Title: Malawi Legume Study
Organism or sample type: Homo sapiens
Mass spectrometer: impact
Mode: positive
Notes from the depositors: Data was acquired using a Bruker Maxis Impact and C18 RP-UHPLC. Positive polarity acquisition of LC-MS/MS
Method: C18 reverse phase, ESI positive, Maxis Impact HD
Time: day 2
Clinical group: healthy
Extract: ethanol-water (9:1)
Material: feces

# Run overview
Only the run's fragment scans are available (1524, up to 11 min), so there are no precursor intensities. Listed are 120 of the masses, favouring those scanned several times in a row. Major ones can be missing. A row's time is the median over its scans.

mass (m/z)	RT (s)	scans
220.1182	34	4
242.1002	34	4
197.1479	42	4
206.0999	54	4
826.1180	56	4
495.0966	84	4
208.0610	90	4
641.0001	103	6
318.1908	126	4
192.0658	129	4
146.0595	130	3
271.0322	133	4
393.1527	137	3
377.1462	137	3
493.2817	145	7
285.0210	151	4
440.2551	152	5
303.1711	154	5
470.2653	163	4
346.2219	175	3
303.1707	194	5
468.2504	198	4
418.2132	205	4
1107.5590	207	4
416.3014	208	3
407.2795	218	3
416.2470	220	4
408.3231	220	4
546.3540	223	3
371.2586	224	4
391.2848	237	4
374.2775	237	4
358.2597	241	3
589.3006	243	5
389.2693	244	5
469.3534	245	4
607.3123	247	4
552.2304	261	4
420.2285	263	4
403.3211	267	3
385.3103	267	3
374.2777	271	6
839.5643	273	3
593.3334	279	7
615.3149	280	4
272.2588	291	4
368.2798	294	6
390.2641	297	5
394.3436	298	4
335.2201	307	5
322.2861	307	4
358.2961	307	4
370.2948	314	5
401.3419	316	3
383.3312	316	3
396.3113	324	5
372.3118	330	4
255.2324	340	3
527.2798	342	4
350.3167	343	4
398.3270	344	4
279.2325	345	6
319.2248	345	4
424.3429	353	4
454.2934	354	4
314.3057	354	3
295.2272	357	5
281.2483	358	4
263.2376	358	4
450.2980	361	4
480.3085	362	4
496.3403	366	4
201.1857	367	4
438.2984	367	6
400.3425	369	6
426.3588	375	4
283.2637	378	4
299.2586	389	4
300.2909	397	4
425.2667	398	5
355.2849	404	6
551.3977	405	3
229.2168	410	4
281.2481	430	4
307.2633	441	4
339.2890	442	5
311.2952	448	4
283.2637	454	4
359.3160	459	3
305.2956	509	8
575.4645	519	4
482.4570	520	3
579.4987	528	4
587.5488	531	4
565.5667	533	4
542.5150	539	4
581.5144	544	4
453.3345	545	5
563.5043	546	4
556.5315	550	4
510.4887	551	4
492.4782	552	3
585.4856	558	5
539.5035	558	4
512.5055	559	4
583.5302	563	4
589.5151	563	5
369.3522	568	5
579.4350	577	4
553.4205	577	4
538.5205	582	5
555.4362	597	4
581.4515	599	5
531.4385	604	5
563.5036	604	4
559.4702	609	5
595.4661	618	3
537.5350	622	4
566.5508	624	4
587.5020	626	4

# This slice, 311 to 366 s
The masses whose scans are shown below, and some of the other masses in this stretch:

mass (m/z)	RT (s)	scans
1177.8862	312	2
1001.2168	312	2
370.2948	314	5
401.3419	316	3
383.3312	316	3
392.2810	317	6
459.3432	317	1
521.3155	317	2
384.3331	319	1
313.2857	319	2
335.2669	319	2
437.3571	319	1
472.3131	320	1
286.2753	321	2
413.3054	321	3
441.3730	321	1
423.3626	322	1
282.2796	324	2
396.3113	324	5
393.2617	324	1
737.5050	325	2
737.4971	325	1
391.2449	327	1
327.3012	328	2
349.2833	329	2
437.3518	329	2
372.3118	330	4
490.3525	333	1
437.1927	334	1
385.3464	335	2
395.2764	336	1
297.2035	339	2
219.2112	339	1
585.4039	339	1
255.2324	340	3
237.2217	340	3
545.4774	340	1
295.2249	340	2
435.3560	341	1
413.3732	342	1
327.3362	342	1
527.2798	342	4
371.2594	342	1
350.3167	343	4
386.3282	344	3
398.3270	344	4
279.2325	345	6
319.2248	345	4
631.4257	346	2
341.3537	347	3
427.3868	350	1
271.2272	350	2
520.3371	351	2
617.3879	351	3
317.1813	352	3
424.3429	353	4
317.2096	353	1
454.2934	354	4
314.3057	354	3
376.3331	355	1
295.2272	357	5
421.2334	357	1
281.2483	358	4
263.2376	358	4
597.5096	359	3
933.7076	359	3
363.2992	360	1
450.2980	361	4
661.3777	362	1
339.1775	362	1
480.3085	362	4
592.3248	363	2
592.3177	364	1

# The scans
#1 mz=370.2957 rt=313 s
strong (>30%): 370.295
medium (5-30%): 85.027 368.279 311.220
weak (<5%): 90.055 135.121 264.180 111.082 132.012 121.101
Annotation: Tentative composition C21H40NO4+.

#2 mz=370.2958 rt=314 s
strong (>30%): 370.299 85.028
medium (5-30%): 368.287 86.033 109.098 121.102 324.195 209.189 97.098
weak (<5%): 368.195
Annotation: Fragments with one fitting formula: 85.028 C4H5O2+. No confident formula. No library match.

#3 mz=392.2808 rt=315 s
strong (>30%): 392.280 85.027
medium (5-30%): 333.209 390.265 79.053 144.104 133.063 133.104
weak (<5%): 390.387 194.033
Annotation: Tentative composition C23H38NO4+.

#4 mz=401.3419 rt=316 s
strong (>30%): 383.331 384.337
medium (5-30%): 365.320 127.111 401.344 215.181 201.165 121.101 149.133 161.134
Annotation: Tentatively 24-oxocholesterol (LMST01010133), CC(C)C(=O)CCC(C)C1CCC2C3CC=C4CC(O)CCC4(C)C3CCC12C or a related isomer (C27H44O2, [M+H]+). (p = 0.58).
Annotated peaks:
  121.101 C9H13+
  127.111 C8H15O+
  149.133 C11H17+
  365.320 C27H41+ (loss of 2 H2O)
  383.331 C27H43O+ (loss of H2O)
  401.344 precursor
Possible structures for C27H44O2 [M+H]+ (probability):
  24-oxocholesterol (LMST01010133), CC(C)C(=O)CCC(C)C1CCC2C3CC=C4CC(O)CCC4(C)C3CCC12C, p=27%
  other, p=73%

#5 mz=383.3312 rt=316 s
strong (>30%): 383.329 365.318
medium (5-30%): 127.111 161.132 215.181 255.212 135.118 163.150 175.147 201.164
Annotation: Elutes with scan 4, and the two masses fit one molecule, C27H44O2, as [M+H]+ there and [M+H-H2O]+ here. The ion is then C27H43O+.

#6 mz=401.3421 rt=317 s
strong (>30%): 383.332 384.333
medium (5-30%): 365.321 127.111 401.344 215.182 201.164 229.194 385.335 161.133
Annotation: Tentatively 24-oxocholesterol (LMST01010133), CC(C)C(=O)CCC(C)C1CCC2C3CC=C4CC(O)CCC4(C)C3CCC12C or a related isomer (C27H44O2, [M+H]+). (p = 0.57). Class: Steroids and steroid derivatives.
Annotated peaks:
  127.111 C8H15O+
  161.133 C12H17+
  201.164 C15H21+
  229.194 C17H25+
  365.321 C27H41+ (loss of 2 H2O)
  383.332 C27H43O+ (loss of H2O)
  401.344 precursor
Possible structures for C27H44O2 [M+H]+ (probability):
  24-oxocholesterol (LMST01010133), CC(C)C(=O)CCC(C)C1CCC2C3CC=C4CC(O)CCC4(C)C3CCC12C, p=26%
  other, p=74%

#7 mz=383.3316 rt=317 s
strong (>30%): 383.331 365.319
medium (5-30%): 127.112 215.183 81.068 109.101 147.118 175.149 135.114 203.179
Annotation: Appears at about the same time as scan 4, and the two masses fit one molecule, C27H44O2, as [M+H]+ there and [M+H-H2O]+ here. That would make the ion C27H43O+.

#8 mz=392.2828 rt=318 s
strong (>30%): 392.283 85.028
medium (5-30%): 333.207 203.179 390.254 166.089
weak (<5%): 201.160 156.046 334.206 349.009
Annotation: Fragments with one fitting formula: 85.028 C4H5O2+. Candidate ion formulas, none certain: C20H42NO4S+, score 0.12. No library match.

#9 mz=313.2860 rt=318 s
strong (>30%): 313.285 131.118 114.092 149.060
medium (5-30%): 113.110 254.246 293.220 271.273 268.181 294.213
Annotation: Ion C18H37N2O2+, likely [M+H]+ of C18H36N2O2; structure open. (p = 0.78).
Annotated peaks:
  114.092 C6H12NO+
  131.118 C6H15N2O+
  271.273 C16H35N2O+ (loss of C2H2O)
  313.285 precursor
Possible structures for C18H36N2O2 [M+H]+ (probability):
  CCCCCCCCCCCC(=O)NCCCCNC(C)=O (in silico), p=10%
  N-(6-amino-1-oxohexan-2-yl)dodecanamide, CCCCCCCCCCCC(=O)NC(C=O)CCCCN, p=3%
  other, p=87%

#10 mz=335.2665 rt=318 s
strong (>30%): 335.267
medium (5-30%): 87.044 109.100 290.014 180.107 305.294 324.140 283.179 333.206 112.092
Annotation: Elutes with scan 9, and the two masses fit one molecule, C18H36N2O2, as [M+H]+ there and [M+Na]+ here. So this ion is probably C18H36N2NaO2+.

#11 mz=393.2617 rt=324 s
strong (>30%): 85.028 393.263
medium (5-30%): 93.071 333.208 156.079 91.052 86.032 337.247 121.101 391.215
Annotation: Fragments with one fitting formula: 121.101 C9H13+. No confident formula. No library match.

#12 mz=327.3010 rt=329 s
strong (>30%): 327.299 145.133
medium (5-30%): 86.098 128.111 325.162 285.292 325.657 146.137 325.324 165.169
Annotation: Tentative composition C19H39N2O2+.

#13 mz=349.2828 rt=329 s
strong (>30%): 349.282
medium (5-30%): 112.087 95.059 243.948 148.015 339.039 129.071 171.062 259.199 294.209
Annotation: Ion formula C19H38N2NaO2+; adduct and structure open. Another ion of the same compound would help confirm this.

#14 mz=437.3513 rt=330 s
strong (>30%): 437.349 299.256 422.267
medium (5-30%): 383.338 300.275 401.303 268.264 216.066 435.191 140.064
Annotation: A weak lead: FA 18:2 amide of arginine, C24H44N4O3, [M+H]+. A better scan would help confirm this. (p = 0.68).
Annotated peaks:
  216.066 C12H10NO3+
  268.264 C17H34NO+
  383.338 C21H43N4O2+ (loss of C3H2O)
  401.303 C24H39N3O2+•
  437.349 precursor

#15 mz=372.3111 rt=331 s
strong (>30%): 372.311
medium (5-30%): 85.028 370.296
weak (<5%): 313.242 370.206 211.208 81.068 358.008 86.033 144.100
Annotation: Ion formula C21H42NO4+; adduct and structure open.

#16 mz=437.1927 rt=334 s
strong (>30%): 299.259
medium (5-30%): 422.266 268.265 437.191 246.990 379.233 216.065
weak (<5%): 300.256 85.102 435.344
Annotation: Tentative composition C24H30NaO6+. A better scan would help confirm this. Much of the strong signal is not assigned to this ion.

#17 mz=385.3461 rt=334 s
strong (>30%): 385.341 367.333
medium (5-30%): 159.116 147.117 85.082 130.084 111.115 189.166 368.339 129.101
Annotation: Fragments with one fitting formula: 159.116 C12H15+, 147.117 C11H15+. No confident formula. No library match.

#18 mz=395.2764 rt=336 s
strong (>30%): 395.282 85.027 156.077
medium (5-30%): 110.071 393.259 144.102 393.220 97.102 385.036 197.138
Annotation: Fragments with one fitting formula: 144.102 C7H14NO2+, 110.071 C5H8N3+. No confident formula. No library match.

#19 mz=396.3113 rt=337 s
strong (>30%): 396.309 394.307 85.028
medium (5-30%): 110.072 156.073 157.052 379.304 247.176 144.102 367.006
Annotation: Tentative composition C23H42NO4+.

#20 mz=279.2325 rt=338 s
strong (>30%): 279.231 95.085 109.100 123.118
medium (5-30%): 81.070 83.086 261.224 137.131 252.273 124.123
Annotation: Ion formula C18H31O2+; adduct and structure open. A better scan would help confirm this. (p = 0.98).
Annotated peaks:
  81.070 C6H9+
  83.086 C6H11+
  95.085 C7H11+
  123.118 C9H15+
  279.231 precursor

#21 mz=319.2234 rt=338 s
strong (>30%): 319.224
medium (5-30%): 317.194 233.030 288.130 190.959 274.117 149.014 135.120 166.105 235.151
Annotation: Tentative composition C18H32NaO3+. A better scan would help confirm this.

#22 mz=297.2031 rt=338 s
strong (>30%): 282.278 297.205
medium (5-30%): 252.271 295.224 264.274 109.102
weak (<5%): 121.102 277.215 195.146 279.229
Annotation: Tentative composition C15H30NaO4+. Another ion of the same compound would help confirm this. Much of the strong signal is not assigned to this ion.

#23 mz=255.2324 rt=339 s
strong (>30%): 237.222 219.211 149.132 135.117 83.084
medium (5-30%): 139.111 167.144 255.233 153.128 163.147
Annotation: Ion formula C16H31O2+; adduct and structure open. (p = 1.00).
Annotated peaks:
  135.117 C10H15+
  139.111 C9H15O+
  153.128 C10H17O+
  219.211 C16H27+ (loss of 2 H2O)
  255.233 precursor

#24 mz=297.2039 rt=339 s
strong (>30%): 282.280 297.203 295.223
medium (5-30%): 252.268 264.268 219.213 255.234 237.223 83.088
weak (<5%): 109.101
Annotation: Tentative composition C15H30NaO4+. Possibly formed in the source. Much of the strong signal is not assigned to this ion.

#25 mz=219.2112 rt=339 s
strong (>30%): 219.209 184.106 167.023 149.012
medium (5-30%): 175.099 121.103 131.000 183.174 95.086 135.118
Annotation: Tentative composition C16H27+. A better scan would help confirm this. Much of the strong signal is not assigned to this ion.

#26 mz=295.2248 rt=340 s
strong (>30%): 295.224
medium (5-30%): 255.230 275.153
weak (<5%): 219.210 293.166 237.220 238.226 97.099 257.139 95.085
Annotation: Tentative composition C16H32NaO3+. A better scan would help confirm this.

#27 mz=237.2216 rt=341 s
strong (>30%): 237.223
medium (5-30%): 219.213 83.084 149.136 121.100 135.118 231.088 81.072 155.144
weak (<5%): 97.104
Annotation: No confident formula. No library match.

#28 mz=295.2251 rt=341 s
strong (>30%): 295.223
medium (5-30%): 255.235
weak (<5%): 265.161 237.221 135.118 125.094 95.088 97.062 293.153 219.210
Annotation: Tentative composition C16H32NaO3+. A better scan would help confirm this.

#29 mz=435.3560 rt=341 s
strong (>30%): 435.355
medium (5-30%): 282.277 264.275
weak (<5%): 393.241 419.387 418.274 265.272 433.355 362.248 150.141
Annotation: Ion formula C24H48N2NaO3+; adduct and structure open. Another ion of the same compound would help confirm this.

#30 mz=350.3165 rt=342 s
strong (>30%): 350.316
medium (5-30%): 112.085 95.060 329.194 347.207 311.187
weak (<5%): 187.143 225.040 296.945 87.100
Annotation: Tentative composition C21H40N3O+. A better scan would help confirm this.

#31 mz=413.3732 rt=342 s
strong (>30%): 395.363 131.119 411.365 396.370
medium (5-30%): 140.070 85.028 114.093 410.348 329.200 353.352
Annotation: Ion C24H49N2O3+, likely [M+H]+ of C24H48N2O3; structure open. A better scan would help confirm this. (p = 0.74).
Annotated peaks:
  85.028 C4H5O2+
  140.070 C7H10NO2+
  353.352 C22H45N2O+ (loss of C2H4O2)
  395.363 C24H47N2O2+ (loss of H2O)

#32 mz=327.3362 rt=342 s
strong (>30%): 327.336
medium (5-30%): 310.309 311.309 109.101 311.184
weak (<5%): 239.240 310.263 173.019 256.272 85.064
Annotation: Ion formula C20H43N2O+; adduct and structure open. A better scan would help confirm this.

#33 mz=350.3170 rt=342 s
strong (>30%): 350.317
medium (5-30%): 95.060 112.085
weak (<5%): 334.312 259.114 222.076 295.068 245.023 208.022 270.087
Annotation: Ion C21H40N3O+, likely [M+H]+ of C21H39N3O; structure open.

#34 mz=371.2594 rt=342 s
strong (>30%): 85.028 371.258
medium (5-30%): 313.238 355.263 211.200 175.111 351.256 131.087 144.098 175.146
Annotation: Tentative composition C24H35O3+. A better scan would help confirm this. (p = 0.86).
Annotated peaks:
  85.028 C4H5O2+
  175.111 C12H15O+
  371.258 precursor

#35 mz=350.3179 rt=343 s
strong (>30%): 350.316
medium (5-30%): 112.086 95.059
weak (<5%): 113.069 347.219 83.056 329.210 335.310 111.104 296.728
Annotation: Tentative composition C21H40N3O+. (p = 0.58). Class: Fatty Acyls.
Annotated peaks:
  95.059 C5H7N2+
  112.086 C5H10N3+
  350.316 precursor
Possible structures for C21H39N3O [M+H]+ (probability):
  histamine-C16:0, CCCCCCCCCCCCCCCC(=O)NCCc1ncc[nH]1, p=20%
  other, p=80%

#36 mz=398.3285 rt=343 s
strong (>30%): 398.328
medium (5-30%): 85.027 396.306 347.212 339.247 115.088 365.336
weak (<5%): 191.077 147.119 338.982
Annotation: Tentative composition C23H44NO4+. A better scan would help confirm this.

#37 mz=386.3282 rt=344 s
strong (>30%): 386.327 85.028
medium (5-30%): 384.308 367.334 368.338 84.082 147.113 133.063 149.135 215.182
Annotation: Tentative composition C22H44NO4+. A better scan would help confirm this.

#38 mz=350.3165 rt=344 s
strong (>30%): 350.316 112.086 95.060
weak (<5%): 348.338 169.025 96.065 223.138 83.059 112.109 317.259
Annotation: Tentatively histamine-C16:0, CCCCCCCCCCCCCCCC(=O)NCCc1ncc[nH]1 or a related isomer (C21H39N3O, [M+H]+). A better scan would help confirm this. (p = 0.55).
Annotated peaks:
  83.059 C4H7N2+
  95.060 C5H7N2+
  112.086 C5H10N3+
  350.316 precursor
Possible structures for C21H39N3O [M+H]+ (probability):
  histamine-C16:0, CCCCCCCCCCCCCCCC(=O)NCCc1ncc[nH]1, p=27%
  other, p=73%

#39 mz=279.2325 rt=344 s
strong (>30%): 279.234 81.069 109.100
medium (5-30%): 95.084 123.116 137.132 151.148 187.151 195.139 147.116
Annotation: Fragments with one fitting formula: 151.148 C11H19+, 137.132 C10H17+, 123.116 C9H15+. No confident formula. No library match.

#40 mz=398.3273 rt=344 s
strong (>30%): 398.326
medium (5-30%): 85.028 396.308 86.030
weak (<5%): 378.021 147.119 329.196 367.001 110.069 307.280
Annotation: Tentative composition C23H44NO4+.

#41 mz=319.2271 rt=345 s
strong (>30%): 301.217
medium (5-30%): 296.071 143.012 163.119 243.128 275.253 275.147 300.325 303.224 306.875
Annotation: Losses from the precursor: H2O to 301.217. Candidate ion formulas, none certain: C20H31O3+, score 0.36. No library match.

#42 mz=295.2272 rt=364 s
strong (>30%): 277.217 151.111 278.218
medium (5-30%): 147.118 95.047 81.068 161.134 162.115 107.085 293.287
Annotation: Ion formula C18H31O3+; adduct and structure open. A better scan would help confirm this.

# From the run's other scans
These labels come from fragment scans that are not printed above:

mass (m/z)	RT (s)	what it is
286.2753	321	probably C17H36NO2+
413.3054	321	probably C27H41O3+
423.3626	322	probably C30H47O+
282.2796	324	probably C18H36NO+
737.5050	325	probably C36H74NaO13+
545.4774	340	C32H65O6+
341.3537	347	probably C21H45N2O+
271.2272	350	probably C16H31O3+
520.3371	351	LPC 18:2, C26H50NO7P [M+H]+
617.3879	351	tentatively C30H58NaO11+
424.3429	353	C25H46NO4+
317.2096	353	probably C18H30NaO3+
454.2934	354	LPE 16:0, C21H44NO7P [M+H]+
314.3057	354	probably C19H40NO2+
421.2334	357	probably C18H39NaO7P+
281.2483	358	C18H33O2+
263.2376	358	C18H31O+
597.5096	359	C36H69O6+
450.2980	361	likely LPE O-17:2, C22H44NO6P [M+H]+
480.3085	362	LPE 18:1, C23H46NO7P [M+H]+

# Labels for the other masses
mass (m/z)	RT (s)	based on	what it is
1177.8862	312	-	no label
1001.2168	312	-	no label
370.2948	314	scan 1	tentatively C21H40NO4+
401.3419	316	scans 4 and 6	tentatively 24-oxocholesterol (LMST01010133) or an isomer, C27H44O2 [M+H]+
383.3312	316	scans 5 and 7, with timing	probably [M+H-H2O]+ of the molecule that gives 401.3419 (tentatively 24-oxocholesterol (LMST01010133) or an isomer)
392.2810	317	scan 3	tentatively C23H38NO4+
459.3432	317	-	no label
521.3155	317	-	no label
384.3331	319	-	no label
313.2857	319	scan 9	probably C18H36N2O2 [M+H]+
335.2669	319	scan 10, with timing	probably [M+Na]+ of the molecule that gives 313.2857 (C18H36N2O2)
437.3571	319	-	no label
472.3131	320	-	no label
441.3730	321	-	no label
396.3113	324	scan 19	tentatively C23H42NO4+
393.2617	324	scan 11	no label
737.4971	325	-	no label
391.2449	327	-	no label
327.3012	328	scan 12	tentatively C19H39N2O2+
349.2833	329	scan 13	probably C19H38N2NaO2+
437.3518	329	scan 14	tentatively FA 18:2 amide of arginine, C24H44N4O3 [M+H]+
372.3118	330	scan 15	probably C21H42NO4+
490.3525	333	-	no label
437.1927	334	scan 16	tentatively C24H30NaO6+ (the spectrum may be mixed)
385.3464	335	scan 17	no label
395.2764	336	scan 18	no label
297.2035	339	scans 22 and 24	tentatively C15H30NaO4+ (the spectrum may be mixed)
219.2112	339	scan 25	tentatively C16H27+ (the spectrum may be mixed)
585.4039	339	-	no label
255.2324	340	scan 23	C16H31O2+
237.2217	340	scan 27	no label
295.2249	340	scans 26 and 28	tentatively C16H32NaO3+
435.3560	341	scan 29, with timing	probably [M+Na]+ of the molecule that gives 413.3732 (C24H48N2O3)
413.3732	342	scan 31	probably C24H48N2O3 [M+H]+
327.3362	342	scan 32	probably C20H43N2O+
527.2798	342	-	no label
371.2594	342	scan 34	tentatively C24H35O3+
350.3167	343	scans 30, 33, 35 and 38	tentatively histamine-C16:0 or an isomer, C21H39N3O [M+H]+
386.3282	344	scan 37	tentatively C22H44NO4+
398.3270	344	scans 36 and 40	tentatively C23H44NO4+
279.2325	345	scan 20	probably C18H31O2+
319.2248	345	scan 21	tentatively C18H32NaO3+
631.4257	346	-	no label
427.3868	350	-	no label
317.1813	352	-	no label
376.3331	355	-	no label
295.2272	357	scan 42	probably C18H31O3+
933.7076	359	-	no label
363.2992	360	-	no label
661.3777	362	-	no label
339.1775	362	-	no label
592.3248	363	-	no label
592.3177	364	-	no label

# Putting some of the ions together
- At 316 s, 2 masses probably come from one molecule, tentatively 24-oxocholesterol (LMST01010133) or an isomer (C27H44O2): 401.3419 [M+H]+ and 383.3312 [M+H-H2O]+.
- At 319 s, 2 masses probably come from one molecule, C18H36N2O2: 313.2857 [M+H]+ and 335.2669 [M+Na]+.
- At 342 s, 2 masses probably come from one molecule, C24H48N2O3: 413.3732 [M+H]+ and 435.3560 [M+Na]+.